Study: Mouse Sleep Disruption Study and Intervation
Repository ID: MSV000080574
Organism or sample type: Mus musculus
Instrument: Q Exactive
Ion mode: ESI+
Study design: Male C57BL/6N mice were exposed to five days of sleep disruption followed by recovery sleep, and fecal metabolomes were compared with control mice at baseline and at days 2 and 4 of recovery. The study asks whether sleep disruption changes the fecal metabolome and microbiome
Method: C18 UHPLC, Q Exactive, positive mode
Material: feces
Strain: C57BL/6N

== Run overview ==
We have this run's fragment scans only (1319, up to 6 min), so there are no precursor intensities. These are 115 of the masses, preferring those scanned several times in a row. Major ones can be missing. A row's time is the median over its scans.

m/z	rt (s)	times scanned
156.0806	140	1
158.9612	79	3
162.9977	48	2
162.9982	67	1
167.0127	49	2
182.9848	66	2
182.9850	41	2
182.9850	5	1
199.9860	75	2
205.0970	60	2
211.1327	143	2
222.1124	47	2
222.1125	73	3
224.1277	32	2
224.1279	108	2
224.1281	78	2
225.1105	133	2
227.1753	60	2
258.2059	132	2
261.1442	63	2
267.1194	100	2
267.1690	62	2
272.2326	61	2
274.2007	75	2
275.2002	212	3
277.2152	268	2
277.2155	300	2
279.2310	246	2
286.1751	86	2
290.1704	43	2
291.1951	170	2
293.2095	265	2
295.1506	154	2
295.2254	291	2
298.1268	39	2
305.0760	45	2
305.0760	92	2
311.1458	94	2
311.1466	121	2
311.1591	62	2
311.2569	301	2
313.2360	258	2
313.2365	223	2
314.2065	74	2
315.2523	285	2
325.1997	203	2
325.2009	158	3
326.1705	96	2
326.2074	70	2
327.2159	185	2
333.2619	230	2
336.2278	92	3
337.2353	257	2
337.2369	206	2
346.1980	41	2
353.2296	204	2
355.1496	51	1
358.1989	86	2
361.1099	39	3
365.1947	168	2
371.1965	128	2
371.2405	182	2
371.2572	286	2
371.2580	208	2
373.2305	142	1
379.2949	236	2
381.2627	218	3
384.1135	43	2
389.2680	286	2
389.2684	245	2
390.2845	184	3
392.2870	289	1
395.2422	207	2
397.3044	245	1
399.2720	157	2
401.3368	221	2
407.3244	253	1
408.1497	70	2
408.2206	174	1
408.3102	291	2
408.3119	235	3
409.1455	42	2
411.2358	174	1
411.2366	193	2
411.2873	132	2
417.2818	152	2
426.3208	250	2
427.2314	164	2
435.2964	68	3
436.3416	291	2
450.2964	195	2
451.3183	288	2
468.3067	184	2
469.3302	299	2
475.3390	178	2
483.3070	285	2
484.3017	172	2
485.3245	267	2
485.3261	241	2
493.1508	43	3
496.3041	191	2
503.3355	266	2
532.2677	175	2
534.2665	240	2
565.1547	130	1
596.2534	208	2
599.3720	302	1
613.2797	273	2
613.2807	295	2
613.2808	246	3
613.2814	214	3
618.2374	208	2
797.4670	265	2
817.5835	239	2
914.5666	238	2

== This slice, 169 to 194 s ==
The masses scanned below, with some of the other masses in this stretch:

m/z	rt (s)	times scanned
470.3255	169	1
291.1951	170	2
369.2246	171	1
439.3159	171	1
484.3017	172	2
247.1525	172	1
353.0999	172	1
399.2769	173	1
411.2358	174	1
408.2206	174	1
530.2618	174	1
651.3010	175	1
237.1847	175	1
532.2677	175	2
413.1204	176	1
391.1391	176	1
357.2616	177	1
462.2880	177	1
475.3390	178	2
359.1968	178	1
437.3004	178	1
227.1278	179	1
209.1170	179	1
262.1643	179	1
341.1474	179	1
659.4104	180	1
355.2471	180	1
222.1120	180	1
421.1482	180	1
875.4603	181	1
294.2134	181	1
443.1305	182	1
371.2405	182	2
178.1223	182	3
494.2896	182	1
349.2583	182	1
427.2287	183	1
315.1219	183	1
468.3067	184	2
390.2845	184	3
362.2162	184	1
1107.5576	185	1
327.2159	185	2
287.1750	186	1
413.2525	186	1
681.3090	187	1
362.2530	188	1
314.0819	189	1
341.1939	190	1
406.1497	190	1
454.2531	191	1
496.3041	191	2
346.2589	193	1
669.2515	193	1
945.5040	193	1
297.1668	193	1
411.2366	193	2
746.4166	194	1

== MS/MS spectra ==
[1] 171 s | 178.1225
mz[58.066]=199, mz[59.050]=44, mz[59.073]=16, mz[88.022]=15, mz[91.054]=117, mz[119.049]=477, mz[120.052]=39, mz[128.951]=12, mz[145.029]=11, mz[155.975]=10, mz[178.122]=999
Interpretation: The ion is C11H16NO+. Confidence 1.00. Likely class: Benzene and substituted derivatives.
Ranked candidates for C11H16NO [M]+: (3-formylphenyl)methyl-trimethylazanium, C[N+](C)(C)Cc1cccc(C=O)c1: 0.34; (2-formylphenyl)methyl-trimethylazanium, C[N+](C)(C)Cc1ccccc1C=O: 0.27; trimethyl(phenacyl)azanium, C[N+](C)(C)CC(=O)c1ccccc1: 0.16; (4-formylphenyl)methyl-trimethylazanium, C[N+](C)(C)Cc1ccc(C=O)cc1: 0.04; other: 0.19
Fragment ions: 58.066 C3H8N+; 59.050 C3H7O+; 91.054 C7H7+ (loss of C4H9NO); 119.049 C8H7O+ (loss of C3H9N); 178.122 precursor

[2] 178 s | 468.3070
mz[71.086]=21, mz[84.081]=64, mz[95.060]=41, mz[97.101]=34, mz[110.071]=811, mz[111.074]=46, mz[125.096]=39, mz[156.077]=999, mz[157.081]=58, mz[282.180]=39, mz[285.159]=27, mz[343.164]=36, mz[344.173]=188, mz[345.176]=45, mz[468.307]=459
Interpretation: Likely formula C24H41N3O6 ([M+H]+, ion C24H42N3O6+). Confidence 0.93. Likely class: Carboxylic acids and derivatives.
Fragment ions: 84.081 C5H10N+; 95.060 C5H7N2+; 110.071 C5H8N3+; 156.077 C6H10N3O2+; 468.307 precursor

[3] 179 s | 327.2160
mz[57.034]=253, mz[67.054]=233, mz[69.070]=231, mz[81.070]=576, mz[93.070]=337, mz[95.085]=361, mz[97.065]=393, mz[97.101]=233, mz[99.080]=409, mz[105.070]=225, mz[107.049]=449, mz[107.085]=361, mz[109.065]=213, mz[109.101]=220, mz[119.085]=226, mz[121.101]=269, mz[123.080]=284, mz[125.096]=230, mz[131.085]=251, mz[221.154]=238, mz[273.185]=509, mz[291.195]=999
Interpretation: The ion is C18H31O5+. Confidence 1.00.
Fragment ions: 57.034 C3H5O+; 67.054 C5H7+; 69.070 C5H9+; 81.070 C6H9+; 93.070 C7H9+; 95.085 C7H11+; 97.065 C6H9O+; 97.101 C7H13+; 99.080 C6H11O+; 105.070 C8H9+; 107.049 C7H7O+; 107.085 C8H11+; 109.065 C7H9O+; 109.101 C8H13+; 119.085 C9H11+; 123.080 C8H11O+; 125.096 C8H13O+; 131.085 C10H11+; 221.154 C14H21O2+; 273.185 C18H25O2+ (loss of 3 H2O); 291.195 C18H27O3+ (loss of 2 H2O)

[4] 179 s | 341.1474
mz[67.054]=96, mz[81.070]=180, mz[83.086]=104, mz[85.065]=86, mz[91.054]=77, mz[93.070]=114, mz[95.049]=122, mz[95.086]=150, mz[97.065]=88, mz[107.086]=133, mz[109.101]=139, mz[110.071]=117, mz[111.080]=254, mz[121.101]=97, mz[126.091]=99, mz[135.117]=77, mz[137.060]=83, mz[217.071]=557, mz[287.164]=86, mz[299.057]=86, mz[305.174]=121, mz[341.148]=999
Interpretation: Likely formula C17H22N2O4 ([M+Na]+, ion C17H22N2NaO4+). This ion alone may not settle the call. Confidence 0.71.
Fragment ions: 67.054 C5H7+; 81.070 C6H9+; 83.086 C6H11+; 85.065 C5H9O+; 91.054 C7H7+; 93.070 C7H9+; 95.049 C6H7O+; 95.086 C7H11+; 97.065 C6H9O+; 107.086 C8H11+; 109.101 C8H13+; 111.080 C7H11O+; 126.091 C7H12NO+; 135.117 C10H15+; 137.060 C8H9O2+; 217.071 C10H12NNaO3+•; 341.148 precursor

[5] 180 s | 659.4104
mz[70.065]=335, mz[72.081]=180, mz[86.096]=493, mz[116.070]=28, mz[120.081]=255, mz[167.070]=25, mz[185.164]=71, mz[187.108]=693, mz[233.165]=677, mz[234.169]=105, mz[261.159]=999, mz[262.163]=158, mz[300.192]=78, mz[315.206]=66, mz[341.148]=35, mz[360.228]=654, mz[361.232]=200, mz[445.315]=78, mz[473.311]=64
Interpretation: Likely formula C34H54N6O7 ([M+H]+, ion C34H55N6O7+). Confidence 0.98. Likely class: Polypeptides.
Fragment ions: 70.065 C4H8N+; 72.081 C4H10N+; 86.096 C5H12N+; 120.081 C8H10N+; 185.164 C10H21N2O+; 187.108 C8H15N2O3+; 233.165 C14H21N2O+; 261.159 C15H21N2O2+; 300.192 C14H26N3O4+; 315.206 C19H27N2O2+; 360.228 C20H30N3O3+; 473.311 C26H41N4O4+

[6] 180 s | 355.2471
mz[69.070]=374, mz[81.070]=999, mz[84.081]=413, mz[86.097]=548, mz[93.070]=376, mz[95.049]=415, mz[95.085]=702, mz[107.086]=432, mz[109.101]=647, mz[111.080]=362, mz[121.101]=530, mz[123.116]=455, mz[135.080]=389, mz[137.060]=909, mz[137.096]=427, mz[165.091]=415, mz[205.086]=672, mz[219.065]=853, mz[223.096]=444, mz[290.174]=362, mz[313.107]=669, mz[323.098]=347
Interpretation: Small ions: 123.116 C9H15+, 109.101 C8H13+, 107.086 C8H11+, 95.085 C7H11+, 93.070 C7H9+, 86.097 C5H12N+, 84.081 C5H10N+, 81.070 C6H9+, 69.070 C5H9+.

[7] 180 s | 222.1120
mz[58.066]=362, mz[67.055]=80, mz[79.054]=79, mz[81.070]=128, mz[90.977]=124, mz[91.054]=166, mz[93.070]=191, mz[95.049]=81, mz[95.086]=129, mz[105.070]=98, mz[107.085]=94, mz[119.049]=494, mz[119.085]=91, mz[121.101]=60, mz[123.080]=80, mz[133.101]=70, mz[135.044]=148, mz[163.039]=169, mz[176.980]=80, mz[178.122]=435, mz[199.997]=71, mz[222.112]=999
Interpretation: The ion is C12H16NO3+. Confidence 0.98.
Ranked candidates for C12H16NO3 [M]+: C[N+](C)(C)C(C(=O)O)C(=O)c1ccccc1 (in silico): 0.10; other: 0.90
Fragment ions: 58.066 C3H8N+; 67.055 C5H7+; 79.054 C6H7+; 81.070 C6H9+; 91.054 C7H7+; 93.070 C7H9+; 95.049 C6H7O+; 95.086 C7H11+; 105.070 C8H9+; 107.085 C8H11+; 119.049 C8H7O+; 119.085 C9H11+; 123.080 C8H11O+ (loss of C4H5NO2); 133.101 C10H13+ (loss of C2H3NO3); 135.044 C8H7O2+ (loss of C4H9NO); 163.039 C9H7O3+ (loss of C3H9N); 178.122 C11H16NO+ (loss of CO2); 222.112 precursor

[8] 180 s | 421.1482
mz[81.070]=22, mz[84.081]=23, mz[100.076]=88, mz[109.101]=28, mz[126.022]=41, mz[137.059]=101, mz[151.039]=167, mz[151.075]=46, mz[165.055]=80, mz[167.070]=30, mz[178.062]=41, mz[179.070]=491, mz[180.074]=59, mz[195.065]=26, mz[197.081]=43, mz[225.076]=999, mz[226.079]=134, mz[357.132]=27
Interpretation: The ion is C21H25O9+. Confidence 0.99.
Fragment ions: 137.059 C8H9O2+; 151.039 C8H7O3+; 151.075 C9H11O2+; 165.055 C9H9O3+; 179.070 C10H11O3+; 197.081 C10H13O4+; 225.076 C11H13O5+

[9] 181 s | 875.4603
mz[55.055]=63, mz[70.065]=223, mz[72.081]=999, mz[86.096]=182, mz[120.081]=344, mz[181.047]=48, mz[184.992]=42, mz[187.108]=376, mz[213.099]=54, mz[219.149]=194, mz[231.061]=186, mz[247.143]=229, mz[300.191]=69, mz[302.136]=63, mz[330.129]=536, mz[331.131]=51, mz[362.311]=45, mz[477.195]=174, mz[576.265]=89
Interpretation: Small ions: 120.081 C8H10N+, 86.096 C5H12N+, 72.081 C4H10N+, 70.065 C4H8N+, 55.055 C4H7+.

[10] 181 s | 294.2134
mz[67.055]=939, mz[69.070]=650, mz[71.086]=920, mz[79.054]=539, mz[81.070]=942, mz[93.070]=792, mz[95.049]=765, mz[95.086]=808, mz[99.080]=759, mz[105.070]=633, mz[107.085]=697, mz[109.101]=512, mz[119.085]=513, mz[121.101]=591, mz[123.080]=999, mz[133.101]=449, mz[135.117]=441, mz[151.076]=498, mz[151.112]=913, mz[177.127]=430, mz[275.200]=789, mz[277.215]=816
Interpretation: The ion is C18H29O3+. Confidence 0.93. Likely class: Fatty Acyls. What was isolated is the M+1 isotope of that ion.

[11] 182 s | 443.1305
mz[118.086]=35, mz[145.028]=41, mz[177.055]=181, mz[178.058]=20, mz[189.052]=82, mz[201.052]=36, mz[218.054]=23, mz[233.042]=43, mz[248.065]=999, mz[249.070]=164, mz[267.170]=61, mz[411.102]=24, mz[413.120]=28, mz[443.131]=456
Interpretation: Likely formula C21H24O9 ([M+Na]+, ion C21H24NaO9+). Confidence 0.90. Likely class: Cinnamic acids and derivatives. A better scan would help confirm this.
Fragment ions: 145.028 C9H5O2+; 177.055 C10H9O3+; 189.052 C9H10NaO3+; 233.042 C10H10NaO5+; 248.065 C11H13NaO5+•; 443.131 precursor

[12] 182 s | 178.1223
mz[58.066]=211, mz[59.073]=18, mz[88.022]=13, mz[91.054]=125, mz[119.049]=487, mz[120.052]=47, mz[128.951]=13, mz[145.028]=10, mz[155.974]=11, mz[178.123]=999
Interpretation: The ion is C11H16NO+. Confidence 1.00.
Ranked candidates for C11H16NO [M]+: (3-formylphenyl)methyl-trimethylazanium, C[N+](C)(C)Cc1cccc(C=O)c1: 0.18; (2-formylphenyl)methyl-trimethylazanium, C[N+](C)(C)Cc1ccccc1C=O: 0.18; trimethyl(phenacyl)azanium, C[N+](C)(C)CC(=O)c1ccccc1: 0.16; (4-formylphenyl)methyl-trimethylazanium, C[N+](C)(C)Cc1ccc(C=O)cc1: 0.04; other: 0.44
Fragment ions: 58.066 C3H8N+; 91.054 C7H7+ (loss of C4H9NO); 119.049 C8H7O+ (loss of C3H9N); 178.123 precursor

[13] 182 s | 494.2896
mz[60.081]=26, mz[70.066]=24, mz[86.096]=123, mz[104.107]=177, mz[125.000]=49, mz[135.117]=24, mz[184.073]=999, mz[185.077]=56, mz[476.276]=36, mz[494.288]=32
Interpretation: Likely formula C23H44NO8P ([M+H]+, ion C23H45NO8P+). Confidence 0.76. Likely class: Glycerophospholipids.
Fragment ions: 86.096 C5H12N+; 104.107 C5H14NO+; 125.000 C2H6O4P+; 184.073 C5H15NO4P+; 494.288 precursor

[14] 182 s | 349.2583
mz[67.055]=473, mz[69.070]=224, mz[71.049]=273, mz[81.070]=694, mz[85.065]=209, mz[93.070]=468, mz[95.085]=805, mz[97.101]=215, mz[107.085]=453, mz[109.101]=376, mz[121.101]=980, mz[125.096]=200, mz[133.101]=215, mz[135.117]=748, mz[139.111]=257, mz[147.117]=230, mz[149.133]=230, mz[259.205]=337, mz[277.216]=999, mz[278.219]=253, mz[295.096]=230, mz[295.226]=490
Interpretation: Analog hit: FA 18:1;O2 | [M+H]+ | delta +34.0055 | +H2O2. Likely C18H36O6, observed as [M+H]+. The scaffold is a hypothesis.
Fragment ions: 67.055 C5H7+; 69.070 C5H9+; 71.049 C4H7O+; 81.070 C6H9+; 85.065 C5H9O+; 93.070 C7H9+; 95.085 C7H11+; 97.101 C7H13+; 107.085 C8H11+; 109.101 C8H13+; 125.096 C8H13O+; 135.117 C10H15+; 139.111 C9H15O+; 147.117 C11H15+; 149.133 C11H17+; 295.226 C18H31O3+ (loss of 3 H2O)

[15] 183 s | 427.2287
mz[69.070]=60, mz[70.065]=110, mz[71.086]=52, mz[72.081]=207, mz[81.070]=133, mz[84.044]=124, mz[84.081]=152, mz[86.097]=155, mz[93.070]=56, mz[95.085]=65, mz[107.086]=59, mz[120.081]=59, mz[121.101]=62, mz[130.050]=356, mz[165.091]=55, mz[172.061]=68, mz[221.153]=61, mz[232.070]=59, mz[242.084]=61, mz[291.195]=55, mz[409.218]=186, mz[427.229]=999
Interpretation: Neutral losses: H2O to 409.218. Small ions: 130.050 C5H8NO3+, 120.081 C8H10N+, 107.086 C8H11+, 95.085 C7H11+, 93.070 C7H9+, 86.097 C5H12N+, 84.081 C5H10N+, 84.044 C4H6NO+, 81.070 C6H9+, 72.081 C4H10N+, 71.086 C5H11+, 70.065 C4H8N+, 69.070 C5H9+.

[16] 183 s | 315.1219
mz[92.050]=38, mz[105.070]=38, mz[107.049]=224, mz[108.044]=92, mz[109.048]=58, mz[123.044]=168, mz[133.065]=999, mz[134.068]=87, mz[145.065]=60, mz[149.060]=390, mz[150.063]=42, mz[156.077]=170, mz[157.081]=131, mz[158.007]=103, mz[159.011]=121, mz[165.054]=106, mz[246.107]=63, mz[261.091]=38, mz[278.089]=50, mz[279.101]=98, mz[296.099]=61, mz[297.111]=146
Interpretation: Likely formula C18H18O5 ([M+H]+, ion C18H19O5+). Confidence 0.71.
Fragment ions: 107.049 C7H7O+; 123.044 C7H7O2+; 133.065 C9H9O+; 145.065 C10H9O+; 149.060 C9H9O2+; 165.054 C9H9O3+; 279.101 C18H15O3+ (loss of 2 H2O); 297.111 C18H17O4+ (loss of H2O)

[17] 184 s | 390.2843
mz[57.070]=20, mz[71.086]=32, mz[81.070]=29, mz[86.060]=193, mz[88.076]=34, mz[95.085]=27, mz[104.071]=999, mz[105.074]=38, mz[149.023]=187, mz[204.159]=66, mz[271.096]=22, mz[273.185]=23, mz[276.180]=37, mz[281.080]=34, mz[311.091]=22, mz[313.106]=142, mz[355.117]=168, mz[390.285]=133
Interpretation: Best ion formula, uncertain: C20H40NO6+. The call may need more than this one scan. Confidence 0.61.
Fragment ions: 149.023 C8H5O3+; 204.159 C10H22NO3+; 390.285 precursor

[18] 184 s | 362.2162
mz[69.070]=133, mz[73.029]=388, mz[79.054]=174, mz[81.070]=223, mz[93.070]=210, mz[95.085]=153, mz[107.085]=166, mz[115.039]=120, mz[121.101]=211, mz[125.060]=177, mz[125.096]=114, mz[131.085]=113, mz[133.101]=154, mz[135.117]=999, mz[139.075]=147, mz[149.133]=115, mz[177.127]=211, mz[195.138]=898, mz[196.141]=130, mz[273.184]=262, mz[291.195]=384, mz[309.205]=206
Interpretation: Likely formula C17H28O7 ([M+NH4]+, ion C17H32NO7+). Confidence 0.95.
Ranked candidates for C17H28O7 [M+NH4]+: CCC=CCC1C(CC(=O)O)CCC1OC1OCC(O)C(O)C1O (in silico): 0.12; other: 0.88
Fragment ions: 69.070 C5H9+; 73.029 C3H5O2+; 79.054 C6H7+; 81.070 C6H9+; 93.070 C7H9+; 95.085 C7H11+; 107.085 C8H11+; 115.039 C5H7O3+; 125.060 C7H9O2+; 125.096 C8H13O+; 131.085 C10H11+; 133.101 C10H13+; 135.117 C10H15+; 139.075 C8H11O2+; 149.133 C11H17+; 177.127 C12H17O+; 195.138 C12H19O2+

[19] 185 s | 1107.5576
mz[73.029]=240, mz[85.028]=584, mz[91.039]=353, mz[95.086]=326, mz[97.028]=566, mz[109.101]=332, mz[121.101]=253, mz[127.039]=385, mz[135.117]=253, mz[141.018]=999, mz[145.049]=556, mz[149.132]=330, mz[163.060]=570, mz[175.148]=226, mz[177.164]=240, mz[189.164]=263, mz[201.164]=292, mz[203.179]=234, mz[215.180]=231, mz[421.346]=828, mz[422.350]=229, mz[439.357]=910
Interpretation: [M+H]+ of C53H86O24; a weak lead is CC1(C)CC2C3=CCC4C5(C)CCC(OC6OC(C(=O)O)C(O)C(O)C6OC6OC(CO)C(O)C(O)C6OC6OC(CO)C(O)C(O)C6O)C(C)(CO)C5CCC4(C)C3(C)CCC2(C)C(OC2OCC(O)C(O)C2O)C1O or something close to it. Confidence 0.53.
Fragment ions: 73.029 C3H5O2+; 85.028 C4H5O2+; 91.039 C3H7O3+; 95.086 C7H11+; 97.028 C5H5O2+; 109.101 C8H13+; 127.039 C6H7O3+; 135.117 C10H15+; 141.018 C6H5O4+; 145.049 C6H9O4+; 149.132 C11H17+; 163.060 C6H11O5+; 175.148 C13H19+; 177.164 C13H21+; 189.164 C14H21+; 201.164 C15H21+; 203.179 C15H23+; 215.180 C16H23+; 421.346 C30H45O+; 439.357 C30H47O2+

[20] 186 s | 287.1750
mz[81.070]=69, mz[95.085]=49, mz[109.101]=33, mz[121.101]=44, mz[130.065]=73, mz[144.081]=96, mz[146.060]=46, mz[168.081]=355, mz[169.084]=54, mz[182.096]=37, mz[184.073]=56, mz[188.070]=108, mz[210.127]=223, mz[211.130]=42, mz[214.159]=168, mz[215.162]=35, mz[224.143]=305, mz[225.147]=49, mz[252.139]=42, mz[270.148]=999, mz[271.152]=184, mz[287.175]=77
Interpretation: Tentatively CCCCCC1NC(C(=O)O)Cc2c1[nH]c1ccccc21 (C17H22N2O2, [M+H]+). Confidence 0.69.
Ranked candidates for C17H22N2O2 [M+H]+: CCCCCC1NC(C(=O)O)Cc2c1[nH]c1ccccc21: 0.69; other: 0.31
Fragment ions: 81.070 C6H9+; 95.085 C7H11+; 130.065 C9H8N+; 144.081 C10H10N+; 146.060 C9H8NO+; 168.081 C12H10N+; 188.070 C11H10NO2+ (loss of C6H13N); 210.127 C15H16N+ (loss of C2H7NO2); 214.159 C15H20N+ (loss of C2H3NO2); 224.143 C16H18N+ (loss of CH5NO2); 252.139 C17H18NO+ (loss of H2O + NH3); 270.148 C17H20NO2+ (loss of NH3); 287.175 precursor

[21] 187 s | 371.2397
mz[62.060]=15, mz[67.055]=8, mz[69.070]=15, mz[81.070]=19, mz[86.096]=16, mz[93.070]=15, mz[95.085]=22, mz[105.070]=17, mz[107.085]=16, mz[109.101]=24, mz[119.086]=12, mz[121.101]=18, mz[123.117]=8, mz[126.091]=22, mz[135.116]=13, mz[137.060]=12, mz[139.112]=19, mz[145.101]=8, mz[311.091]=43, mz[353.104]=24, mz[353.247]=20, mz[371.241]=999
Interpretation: Comes out with scan 14, and together they fit one molecule, C18H36O6, as [M+H]+ there and [M+Na]+ here. From this scan alone: Small ions: 145.101 C11H13+, 135.116 C10H15+, 123.117 C9H15+, 119.086 C9H11+, 109.101 C8H13+, 107.085 C8H11+, 105.070 C8H9+, 95.085 C7H11+, 93.070 C7H9+, 86.096 C5H12N+, 81.070 C6H9+, 69.070 C5H9+, 67.055 C5H7+, 62.060 C2H8NO+.

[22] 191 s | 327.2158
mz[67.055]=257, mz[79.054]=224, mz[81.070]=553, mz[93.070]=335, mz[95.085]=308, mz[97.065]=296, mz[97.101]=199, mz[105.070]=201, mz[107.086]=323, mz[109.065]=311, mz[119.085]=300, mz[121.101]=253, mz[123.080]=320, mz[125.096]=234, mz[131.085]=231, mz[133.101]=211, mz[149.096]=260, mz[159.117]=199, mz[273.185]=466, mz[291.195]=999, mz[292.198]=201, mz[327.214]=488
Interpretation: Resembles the [M+H-H2O]+ spectrum of FA 18:2;O3 (m/z 311.2217); the precursor differs by +O. That gives C18H31O5+. Most simply an extra oxygen (hydroxylated or oxidized form), position undetermined. The formula is firmer than the structure.
Fragment ions: 67.055 C5H7+; 79.054 C6H7+; 81.070 C6H9+; 93.070 C7H9+; 95.085 C7H11+; 97.065 C6H9O+; 97.101 C7H13+; 105.070 C8H9+; 107.086 C8H11+; 109.065 C7H9O+; 119.085 C9H11+; 123.080 C8H11O+; 125.096 C8H13O+; 131.085 C10H11+; 133.101 C10H13+; 149.096 C10H13O+; 159.117 C12H15+; 273.185 C18H25O2+ (loss of 3 H2O); 291.195 C18H27O3+ (loss of 2 H2O); 327.214 precursor

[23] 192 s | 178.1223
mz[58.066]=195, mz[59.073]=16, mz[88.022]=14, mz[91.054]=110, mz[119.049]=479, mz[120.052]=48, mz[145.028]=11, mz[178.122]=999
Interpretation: The ion is C11H16NO+. Confidence 1.00. Likely class: Benzene and substituted derivatives.
Ranked candidates for C11H16NO [M]+: (3-formylphenyl)methyl-trimethylazanium, C[N+](C)(C)Cc1cccc(C=O)c1: 0.34; (2-formylphenyl)methyl-trimethylazanium, C[N+](C)(C)Cc1ccccc1C=O: 0.27; trimethyl(phenacyl)azanium, C[N+](C)(C)CC(=O)c1ccccc1: 0.16; (4-formylphenyl)methyl-trimethylazanium, C[N+](C)(C)Cc1ccc(C=O)cc1: 0.04; other: 0.19
Fragment ions: 58.066 C3H8N+; 91.054 C7H7+ (loss of C4H9NO); 119.049 C8H7O+ (loss of C3H9N); 178.122 precursor

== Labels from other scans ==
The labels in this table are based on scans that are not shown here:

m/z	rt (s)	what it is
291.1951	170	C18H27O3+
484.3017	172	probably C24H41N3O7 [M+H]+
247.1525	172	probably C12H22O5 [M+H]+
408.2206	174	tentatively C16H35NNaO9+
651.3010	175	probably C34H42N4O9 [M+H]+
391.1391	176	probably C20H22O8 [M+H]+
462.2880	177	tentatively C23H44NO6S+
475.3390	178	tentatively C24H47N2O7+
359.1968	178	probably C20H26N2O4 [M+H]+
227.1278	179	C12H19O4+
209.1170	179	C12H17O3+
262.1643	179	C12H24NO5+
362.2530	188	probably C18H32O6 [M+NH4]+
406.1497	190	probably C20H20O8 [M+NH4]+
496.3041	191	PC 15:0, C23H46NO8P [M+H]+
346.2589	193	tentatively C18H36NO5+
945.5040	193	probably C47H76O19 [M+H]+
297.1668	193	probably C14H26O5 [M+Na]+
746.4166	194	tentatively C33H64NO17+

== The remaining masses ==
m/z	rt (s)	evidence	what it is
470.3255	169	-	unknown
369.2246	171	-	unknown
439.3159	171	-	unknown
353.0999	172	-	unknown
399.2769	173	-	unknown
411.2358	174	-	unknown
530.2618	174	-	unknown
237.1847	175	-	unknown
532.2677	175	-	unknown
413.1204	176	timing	probably [M+Na]+ of the molecule that gives 391.1391 (C20H22O8)
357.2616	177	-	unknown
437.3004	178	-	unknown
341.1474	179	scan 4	probably C17H22N2O4 [M+Na]+
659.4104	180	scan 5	probably C34H54N6O7 [M+H]+
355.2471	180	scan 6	unknown
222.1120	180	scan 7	C12H16NO3+
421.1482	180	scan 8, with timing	probably [M+H]+ of the molecule that gives 443.1305 (C21H24O9)
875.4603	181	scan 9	unknown
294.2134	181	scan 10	perhaps an isotope peak of C18H29O3+
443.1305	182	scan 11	probably C21H24O9 [M+Na]+
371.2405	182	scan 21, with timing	probably [M+Na]+ of the molecule that gives 349.2583 (C18H36O6)
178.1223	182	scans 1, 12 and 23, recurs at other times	C11H16NO+ (perhaps background, or a peak's tail)
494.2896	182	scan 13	probably C23H44NO8P [M+H]+
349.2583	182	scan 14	probably C18H36O6 [M+H]+
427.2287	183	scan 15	unknown
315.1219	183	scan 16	probably C18H18O5 [M+H]+
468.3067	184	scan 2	probably C24H41N3O6 [M+H]+
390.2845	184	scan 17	tentatively C20H40NO6+
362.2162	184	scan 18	probably C17H28O7 [M+NH4]+
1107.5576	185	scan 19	tentatively CC1(C)CC2C3=CCC4C5(C)CCC(OC6OC(C(=O)O)C(O)C(O)C6OC6OC(CO)C(O)C(O)C6OC6OC(CO)C(O)C(O)C6O)C(C)(CO)C5CCC4(C)C3(C)CCC2(C)C(OC2OCC(O)C(O)C2O)C1O or an isomer, C53H86O24 [M+H]+
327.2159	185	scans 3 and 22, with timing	probably [M+H-H2O]+ of the molecule that gives 362.2530 (C18H32O6)
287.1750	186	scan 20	tentatively CCCCCC1NC(C(=O)O)Cc2c1[nH]c1ccccc21, C17H22N2O2 [M+H]+
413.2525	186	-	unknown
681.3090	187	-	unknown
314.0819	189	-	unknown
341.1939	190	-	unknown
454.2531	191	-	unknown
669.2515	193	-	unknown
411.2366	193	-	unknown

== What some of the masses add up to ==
- At 176 s, 2 masses probably come from one molecule, C20H22O8: 391.1391 [M+H]+ and 413.1204 [M+Na]+.
- At 182 s, 2 masses probably come from one molecule, C21H24O9: 443.1305 [M+Na]+ and 421.1482 [M+H]+.
- At 182 s, 2 masses probably come from one molecule, C18H36O6: 349.2583 [M+H]+ and 371.2405 [M+Na]+.
- At 188 s, 2 masses probably come from one molecule, C18H32O6: 362.2530 [M+NH4]+ and 327.2159 [M+H-H2O]+.